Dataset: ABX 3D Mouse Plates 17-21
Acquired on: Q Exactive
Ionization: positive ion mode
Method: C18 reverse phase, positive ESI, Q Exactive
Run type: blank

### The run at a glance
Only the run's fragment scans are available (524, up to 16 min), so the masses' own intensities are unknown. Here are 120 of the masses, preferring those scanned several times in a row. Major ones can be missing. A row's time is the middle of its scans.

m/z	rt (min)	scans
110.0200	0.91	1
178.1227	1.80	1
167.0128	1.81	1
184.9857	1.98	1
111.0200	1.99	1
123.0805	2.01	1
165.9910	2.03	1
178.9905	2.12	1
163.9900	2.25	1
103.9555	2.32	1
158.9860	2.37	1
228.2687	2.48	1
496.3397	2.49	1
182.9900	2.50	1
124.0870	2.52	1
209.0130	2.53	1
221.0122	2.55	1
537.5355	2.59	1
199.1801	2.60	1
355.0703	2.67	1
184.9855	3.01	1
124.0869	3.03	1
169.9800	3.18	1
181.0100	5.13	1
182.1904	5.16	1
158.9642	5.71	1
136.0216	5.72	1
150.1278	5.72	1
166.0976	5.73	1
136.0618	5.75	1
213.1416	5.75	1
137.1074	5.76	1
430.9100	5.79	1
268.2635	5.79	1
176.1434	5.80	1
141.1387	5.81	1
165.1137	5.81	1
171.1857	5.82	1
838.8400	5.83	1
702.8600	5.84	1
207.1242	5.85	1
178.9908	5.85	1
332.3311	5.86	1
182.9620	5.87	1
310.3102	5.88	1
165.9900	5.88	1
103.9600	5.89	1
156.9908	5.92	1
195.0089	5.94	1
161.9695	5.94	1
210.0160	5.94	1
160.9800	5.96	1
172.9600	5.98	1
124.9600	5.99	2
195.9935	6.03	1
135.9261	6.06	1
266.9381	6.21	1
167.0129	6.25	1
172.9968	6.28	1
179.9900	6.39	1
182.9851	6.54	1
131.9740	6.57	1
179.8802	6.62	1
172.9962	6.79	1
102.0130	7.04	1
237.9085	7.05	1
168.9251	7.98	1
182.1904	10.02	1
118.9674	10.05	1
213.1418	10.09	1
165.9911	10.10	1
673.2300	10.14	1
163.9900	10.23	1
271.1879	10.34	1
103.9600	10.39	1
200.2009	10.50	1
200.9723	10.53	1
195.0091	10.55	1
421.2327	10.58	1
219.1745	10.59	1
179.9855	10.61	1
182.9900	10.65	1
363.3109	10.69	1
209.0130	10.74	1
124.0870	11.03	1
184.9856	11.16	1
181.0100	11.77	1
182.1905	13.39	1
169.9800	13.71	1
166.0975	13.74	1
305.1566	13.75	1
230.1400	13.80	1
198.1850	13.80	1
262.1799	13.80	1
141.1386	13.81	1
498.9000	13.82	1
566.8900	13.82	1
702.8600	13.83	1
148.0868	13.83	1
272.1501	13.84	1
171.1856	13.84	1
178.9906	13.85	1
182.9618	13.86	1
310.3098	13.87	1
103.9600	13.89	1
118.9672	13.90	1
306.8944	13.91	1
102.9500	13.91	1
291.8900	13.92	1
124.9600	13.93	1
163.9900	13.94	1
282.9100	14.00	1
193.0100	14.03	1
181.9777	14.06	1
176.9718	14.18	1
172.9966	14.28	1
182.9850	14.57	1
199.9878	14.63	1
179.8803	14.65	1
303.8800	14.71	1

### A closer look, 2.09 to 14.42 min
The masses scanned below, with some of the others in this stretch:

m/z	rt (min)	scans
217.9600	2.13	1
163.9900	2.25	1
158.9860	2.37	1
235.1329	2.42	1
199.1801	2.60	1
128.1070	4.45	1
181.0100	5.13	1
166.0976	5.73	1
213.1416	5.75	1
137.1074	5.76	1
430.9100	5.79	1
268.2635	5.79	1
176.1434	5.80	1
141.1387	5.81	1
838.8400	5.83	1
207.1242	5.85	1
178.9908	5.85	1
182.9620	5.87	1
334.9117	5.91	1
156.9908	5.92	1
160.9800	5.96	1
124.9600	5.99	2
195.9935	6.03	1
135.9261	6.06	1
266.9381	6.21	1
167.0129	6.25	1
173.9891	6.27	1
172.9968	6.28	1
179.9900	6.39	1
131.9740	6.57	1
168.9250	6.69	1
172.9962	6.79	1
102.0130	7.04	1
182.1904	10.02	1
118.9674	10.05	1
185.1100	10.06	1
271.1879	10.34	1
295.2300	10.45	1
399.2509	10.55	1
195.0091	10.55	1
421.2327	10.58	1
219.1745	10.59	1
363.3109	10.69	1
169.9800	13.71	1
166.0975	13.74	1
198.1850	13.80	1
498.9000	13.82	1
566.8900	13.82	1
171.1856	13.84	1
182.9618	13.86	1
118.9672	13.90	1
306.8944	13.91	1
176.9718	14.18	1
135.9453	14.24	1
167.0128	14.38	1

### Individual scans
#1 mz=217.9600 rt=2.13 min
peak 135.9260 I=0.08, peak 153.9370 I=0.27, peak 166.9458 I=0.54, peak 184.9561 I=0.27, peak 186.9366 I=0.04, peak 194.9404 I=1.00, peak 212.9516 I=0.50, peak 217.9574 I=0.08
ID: Reads as inorganic or metal-containing ion.

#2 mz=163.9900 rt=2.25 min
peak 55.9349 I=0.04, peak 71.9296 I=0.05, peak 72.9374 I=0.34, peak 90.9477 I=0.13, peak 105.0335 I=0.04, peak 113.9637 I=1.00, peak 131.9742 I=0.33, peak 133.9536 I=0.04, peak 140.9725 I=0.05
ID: Reads as inorganic or metal-containing ion.

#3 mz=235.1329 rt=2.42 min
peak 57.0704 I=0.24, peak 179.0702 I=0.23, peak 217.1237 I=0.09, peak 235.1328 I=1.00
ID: Likely formula C14H18O3 ([M+H]+, ion C14H19O3+).
Chance of each structure for C14H18O3 [M+H]+: CC(C)(C)c1cc(C(=O)O)c(O)c2c1CCC2: 15% | 7-tert-butyl-5,8-dihydroxy-3,4-dihydro-2H-naphthalen-1-one, CC(C)(C)c1cc(O)c2c(c1O)C(=O)CCC2: 4% | other: 81%
Fragment ions: 235.1328 C14H19O3+ precursor | 179.0702 C10H11O3+ (loss of C4H8) | 57.0704 C4H9+

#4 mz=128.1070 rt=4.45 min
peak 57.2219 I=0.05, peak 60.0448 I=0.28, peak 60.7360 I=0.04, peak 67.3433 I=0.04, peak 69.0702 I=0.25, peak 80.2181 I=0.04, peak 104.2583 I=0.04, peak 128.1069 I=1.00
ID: The ion is C7H14NO+. This scan alone may not settle the call.
Chance of each structure for C7H13NO [M+H]+: N-cyclopentylacetamide, CC(=O)NC1CCCC1: 16% | 2,4,4-trimethyl-5,6-dihydro-1,3-oxazine, CC1=NC(C)(C)CCO1: 3% | other: 81%
Fragment ions: 128.1069 C7H14NO+ precursor | 69.0702 C5H9+ (loss of C2H5NO) | 60.0448 C2H6NO+ (loss of C5H8)

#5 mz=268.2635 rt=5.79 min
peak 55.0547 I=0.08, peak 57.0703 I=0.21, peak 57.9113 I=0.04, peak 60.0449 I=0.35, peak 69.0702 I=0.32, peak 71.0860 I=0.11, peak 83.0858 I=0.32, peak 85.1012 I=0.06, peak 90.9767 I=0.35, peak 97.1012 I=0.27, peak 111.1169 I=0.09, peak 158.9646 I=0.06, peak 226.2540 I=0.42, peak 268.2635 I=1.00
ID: Ion formula probably C17H34NO+.
Fragment ions: 268.2635 C17H34NO+ precursor | 226.2540 C15H32N+ (loss of C2H2O) | 111.1169 C8H15+ | 97.1012 C7H13+ | 85.1012 C6H13+ | 83.0858 C6H11+ | 71.0860 C5H11+ | 69.0702 C5H9+ | 60.0449 C2H6NO+ | 57.0703 C4H9+ | 55.0547 C4H7+

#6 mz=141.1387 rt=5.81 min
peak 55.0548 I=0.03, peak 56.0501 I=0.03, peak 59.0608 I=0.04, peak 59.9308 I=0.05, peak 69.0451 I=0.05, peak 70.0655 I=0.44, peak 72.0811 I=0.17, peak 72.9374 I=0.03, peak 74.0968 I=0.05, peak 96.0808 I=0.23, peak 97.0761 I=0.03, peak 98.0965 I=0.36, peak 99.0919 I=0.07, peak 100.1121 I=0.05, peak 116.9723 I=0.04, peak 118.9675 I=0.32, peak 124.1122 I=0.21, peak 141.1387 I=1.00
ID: Likely formula C8H16N2 ([M+H]+, ion C8H17N2+).
Fragment ions: 141.1387 C8H17N2+ precursor | 124.1122 C8H14N+ (loss of NH3) | 100.1121 C6H14N+ (loss of C2H3N) | 99.0919 C5H11N2+ (loss of C3H6) | 98.0965 C6H12N+ (loss of C2H5N) | 97.0761 C5H9N2+ (loss of C3H8) | 96.0808 C6H10N+ (loss of C2H7N) | 74.0968 C4H12N+ (loss of C4H5N) | 72.0811 C4H10N+ (loss of C4H7N) | 70.0655 C4H8N+ (loss of C4H9N) | 69.0451 C3H5N2+ (loss of C5H12) | 59.0608 C2H7N2+ (loss of C6H10) | 56.0501 C3H6N+ (loss of C5H11N) | 55.0548 C4H7+ (loss of C4H10N2)

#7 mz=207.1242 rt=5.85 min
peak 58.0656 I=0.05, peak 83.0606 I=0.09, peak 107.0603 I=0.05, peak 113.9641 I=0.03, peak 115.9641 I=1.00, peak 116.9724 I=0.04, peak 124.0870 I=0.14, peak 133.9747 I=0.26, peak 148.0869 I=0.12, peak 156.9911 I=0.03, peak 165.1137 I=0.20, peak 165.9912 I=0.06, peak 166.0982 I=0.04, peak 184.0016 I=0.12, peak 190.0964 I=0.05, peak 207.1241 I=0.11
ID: The ion is C10H15N4O+. This ion alone may not settle the call. Some main peaks are unassigned, so the spectrum may be mixed.

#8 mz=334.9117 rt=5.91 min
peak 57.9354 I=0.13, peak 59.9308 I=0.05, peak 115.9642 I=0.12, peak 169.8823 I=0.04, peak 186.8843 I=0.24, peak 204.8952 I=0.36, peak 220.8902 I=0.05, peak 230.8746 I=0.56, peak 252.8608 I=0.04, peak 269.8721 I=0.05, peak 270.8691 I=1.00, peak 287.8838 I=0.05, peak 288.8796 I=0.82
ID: Reads as inorganic or metal-containing ion.

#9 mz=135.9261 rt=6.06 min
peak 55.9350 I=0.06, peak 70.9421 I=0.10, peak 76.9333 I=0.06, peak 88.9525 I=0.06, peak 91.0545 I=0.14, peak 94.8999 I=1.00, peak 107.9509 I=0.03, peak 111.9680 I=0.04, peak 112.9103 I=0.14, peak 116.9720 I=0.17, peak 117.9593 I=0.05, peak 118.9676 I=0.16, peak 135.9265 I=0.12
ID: Reads as inorganic or metal-containing ion.

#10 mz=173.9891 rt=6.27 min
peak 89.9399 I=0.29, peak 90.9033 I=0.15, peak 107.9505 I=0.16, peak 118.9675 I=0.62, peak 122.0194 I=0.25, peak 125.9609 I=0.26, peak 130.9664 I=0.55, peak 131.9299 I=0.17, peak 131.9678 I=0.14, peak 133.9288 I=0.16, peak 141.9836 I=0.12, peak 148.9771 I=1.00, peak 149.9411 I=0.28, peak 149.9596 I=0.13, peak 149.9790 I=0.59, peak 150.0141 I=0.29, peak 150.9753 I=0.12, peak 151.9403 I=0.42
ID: Reads as inorganic or metal-containing ion.

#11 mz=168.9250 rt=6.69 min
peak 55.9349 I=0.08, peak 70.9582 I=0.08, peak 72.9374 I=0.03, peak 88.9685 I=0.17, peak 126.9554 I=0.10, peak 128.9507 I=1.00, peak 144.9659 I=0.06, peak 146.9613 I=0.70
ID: Reads as inorganic or metal-containing ion.

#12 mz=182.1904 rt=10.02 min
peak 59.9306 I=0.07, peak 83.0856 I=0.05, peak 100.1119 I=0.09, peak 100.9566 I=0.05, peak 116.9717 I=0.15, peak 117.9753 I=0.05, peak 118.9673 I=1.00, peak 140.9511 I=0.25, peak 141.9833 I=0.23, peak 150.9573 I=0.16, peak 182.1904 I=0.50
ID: The ion is C12H24N+. Some main peaks are unassigned, so the spectrum may be mixed.

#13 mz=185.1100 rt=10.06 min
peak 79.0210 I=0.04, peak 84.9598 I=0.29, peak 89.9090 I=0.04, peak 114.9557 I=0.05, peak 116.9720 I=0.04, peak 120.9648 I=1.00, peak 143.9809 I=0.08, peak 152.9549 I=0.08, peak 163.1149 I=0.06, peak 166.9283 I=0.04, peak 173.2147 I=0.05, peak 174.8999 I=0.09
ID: Reads as inorganic or metal-containing ion.

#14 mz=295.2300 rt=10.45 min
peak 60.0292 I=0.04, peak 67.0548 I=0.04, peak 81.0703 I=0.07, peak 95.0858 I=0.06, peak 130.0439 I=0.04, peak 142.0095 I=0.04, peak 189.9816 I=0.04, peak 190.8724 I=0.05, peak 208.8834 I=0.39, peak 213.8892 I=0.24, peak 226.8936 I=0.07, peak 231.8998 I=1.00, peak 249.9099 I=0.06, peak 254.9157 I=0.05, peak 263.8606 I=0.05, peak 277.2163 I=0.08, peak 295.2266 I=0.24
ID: No confident formula. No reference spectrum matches.

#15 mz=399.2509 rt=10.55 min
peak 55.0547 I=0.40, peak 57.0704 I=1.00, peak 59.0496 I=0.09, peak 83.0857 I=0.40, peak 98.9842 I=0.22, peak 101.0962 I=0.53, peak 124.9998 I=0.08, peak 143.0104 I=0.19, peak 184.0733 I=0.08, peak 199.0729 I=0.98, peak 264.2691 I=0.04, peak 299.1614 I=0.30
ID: [M+H]+ of C18H39O7P: Tri(butoxyethyl)phosphate, CCCCOCCOP(=O)(OCCOCCCC)OCCOCCCC, or an isomer much like it.
Chance of each structure for C18H39O7P [M+H]+: Tri(butoxyethyl)phosphate, CCCCOCCOP(=O)(OCCOCCCC)OCCOCCCC: 48% | other: 52%
Fragment ions: 299.1614 C12H28O6P+ | 199.0729 C6H16O5P+ | 143.0104 C2H8O5P+ | 124.9998 C2H6O4P+ | 101.0962 C6H13O+ | 98.9842 H4O4P+ | 83.0857 C6H11+ | 59.0496 C3H7O+ | 57.0704 C4H9+ | 55.0547 C4H7+

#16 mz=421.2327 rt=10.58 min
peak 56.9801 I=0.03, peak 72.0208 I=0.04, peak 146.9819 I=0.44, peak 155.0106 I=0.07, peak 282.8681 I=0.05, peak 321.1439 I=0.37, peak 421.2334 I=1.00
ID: Comes out with scan 15, and together they fit one molecule, C18H39O7P, as [M+H]+ there and [M+Na]+ here. [M+Na]+ of C18H39O7P; probably Tri(butoxyethyl)phosphate, CCCCOCCOP(=O)(OCCOCCCC)OCCOCCCC or a near isomer.
Chance of each structure for C18H39O7P [M+Na]+: Tri(butoxyethyl)phosphate, CCCCOCCOP(=O)(OCCOCCCC)OCCOCCCC: 37% | tris[2-(2-methylpropoxy)ethyl] phosphate, CC(C)COCCOP(=O)(OCCOCC(C)C)OCCOCC(C)C: 16% | tris[2-[(2-methylpropan-2-yl)oxy]ethyl] phosphate, CC(C)(C)OCCOP(=O)(OCCOC(C)(C)C)OCCOC(C)(C)C: 4% | other: 43%
Fragment ions: 421.2334 C18H39NaO7P+ precursor | 321.1439 C12H27NaO6P+ | 146.9819 C2H5NaO4P+

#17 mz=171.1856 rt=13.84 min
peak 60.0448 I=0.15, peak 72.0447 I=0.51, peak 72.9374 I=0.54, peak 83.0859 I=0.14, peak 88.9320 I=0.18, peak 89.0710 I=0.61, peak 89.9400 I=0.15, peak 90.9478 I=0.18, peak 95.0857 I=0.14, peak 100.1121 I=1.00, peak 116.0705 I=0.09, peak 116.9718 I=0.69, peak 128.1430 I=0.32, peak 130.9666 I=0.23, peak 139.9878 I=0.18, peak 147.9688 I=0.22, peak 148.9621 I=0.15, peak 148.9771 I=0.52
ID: The ion is C10H23N2+. This scan alone may not settle the call. Some main peaks are unassigned, so the spectrum may be mixed.

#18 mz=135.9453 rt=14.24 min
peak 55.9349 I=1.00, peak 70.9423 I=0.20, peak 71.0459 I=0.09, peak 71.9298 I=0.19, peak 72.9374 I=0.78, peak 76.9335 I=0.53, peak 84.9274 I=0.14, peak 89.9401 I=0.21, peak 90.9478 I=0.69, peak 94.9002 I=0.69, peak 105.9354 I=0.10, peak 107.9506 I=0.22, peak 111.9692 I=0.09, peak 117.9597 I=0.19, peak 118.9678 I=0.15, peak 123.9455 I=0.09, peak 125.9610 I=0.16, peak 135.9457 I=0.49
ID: Reads as inorganic or metal-containing ion.

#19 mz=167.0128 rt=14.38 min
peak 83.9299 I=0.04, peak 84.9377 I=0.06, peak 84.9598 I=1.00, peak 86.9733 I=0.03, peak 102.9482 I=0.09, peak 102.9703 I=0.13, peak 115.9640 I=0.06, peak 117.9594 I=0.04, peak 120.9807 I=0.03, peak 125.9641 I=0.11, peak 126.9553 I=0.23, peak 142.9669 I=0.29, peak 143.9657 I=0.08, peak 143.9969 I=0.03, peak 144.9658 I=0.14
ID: Reads as inorganic or metal-containing ion.

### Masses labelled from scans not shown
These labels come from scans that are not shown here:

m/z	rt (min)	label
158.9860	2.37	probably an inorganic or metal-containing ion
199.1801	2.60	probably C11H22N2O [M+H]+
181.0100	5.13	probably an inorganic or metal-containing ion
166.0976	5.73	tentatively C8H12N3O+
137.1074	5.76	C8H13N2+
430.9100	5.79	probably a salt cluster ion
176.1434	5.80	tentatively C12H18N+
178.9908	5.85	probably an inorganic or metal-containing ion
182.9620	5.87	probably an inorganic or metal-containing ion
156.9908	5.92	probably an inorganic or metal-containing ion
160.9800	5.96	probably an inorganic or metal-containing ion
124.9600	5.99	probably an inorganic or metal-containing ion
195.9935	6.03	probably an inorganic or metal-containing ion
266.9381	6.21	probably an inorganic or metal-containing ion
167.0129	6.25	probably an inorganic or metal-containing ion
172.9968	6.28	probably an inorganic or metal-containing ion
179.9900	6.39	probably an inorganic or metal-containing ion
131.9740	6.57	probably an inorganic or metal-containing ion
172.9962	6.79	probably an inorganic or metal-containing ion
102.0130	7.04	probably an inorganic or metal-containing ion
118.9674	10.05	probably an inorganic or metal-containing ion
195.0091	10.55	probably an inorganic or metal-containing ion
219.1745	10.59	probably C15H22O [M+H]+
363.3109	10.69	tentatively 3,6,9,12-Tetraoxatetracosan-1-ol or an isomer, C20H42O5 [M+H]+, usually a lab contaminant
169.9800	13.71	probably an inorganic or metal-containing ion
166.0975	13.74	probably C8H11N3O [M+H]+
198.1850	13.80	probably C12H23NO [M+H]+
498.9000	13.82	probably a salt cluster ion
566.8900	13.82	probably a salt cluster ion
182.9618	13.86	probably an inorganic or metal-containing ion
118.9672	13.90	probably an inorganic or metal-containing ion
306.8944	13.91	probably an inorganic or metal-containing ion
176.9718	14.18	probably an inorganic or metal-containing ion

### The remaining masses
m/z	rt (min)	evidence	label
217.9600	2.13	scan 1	probably an inorganic or metal-containing ion
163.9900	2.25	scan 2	probably an inorganic or metal-containing ion
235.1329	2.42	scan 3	probably C14H18O3 [M+H]+
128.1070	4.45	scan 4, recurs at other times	probably C7H14NO+ (perhaps background, or a peak's tail)
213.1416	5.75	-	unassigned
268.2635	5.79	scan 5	tentatively C17H34NO+
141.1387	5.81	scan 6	probably C8H16N2 [M+H]+
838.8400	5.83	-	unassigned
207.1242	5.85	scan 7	probably C10H15N4O+ (the spectrum may be mixed)
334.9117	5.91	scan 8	probably an inorganic or metal-containing ion
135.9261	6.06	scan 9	probably an inorganic or metal-containing ion
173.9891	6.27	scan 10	probably an inorganic or metal-containing ion
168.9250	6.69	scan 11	probably an inorganic or metal-containing ion
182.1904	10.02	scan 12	probably C12H24N+ (the spectrum may be mixed)
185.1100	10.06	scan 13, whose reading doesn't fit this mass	unassigned
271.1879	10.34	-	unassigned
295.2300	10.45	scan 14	unassigned
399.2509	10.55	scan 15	Tri(butoxyethyl)phosphate or an isomer, C18H39O7P [M+H]+, usually a lab contaminant
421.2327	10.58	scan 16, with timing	probably [M+Na]+ of the molecule that gives 399.2509 (Tri(butoxyethyl)phosphate or an isomer), usually a lab contaminant
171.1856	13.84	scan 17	probably C10H23N2+ (the spectrum may be mixed)
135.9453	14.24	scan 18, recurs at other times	probably an inorganic or metal-containing ion (perhaps background, or a peak's tail)
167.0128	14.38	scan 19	probably an inorganic or metal-containing ion

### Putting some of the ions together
- At 10.55 min, 2 masses probably come from one molecule, Tri(butoxyethyl)phosphate or an isomer (C18H39O7P), usually a lab contaminant: 399.2509 [M+H]+ and 421.2327 [M+Na]+.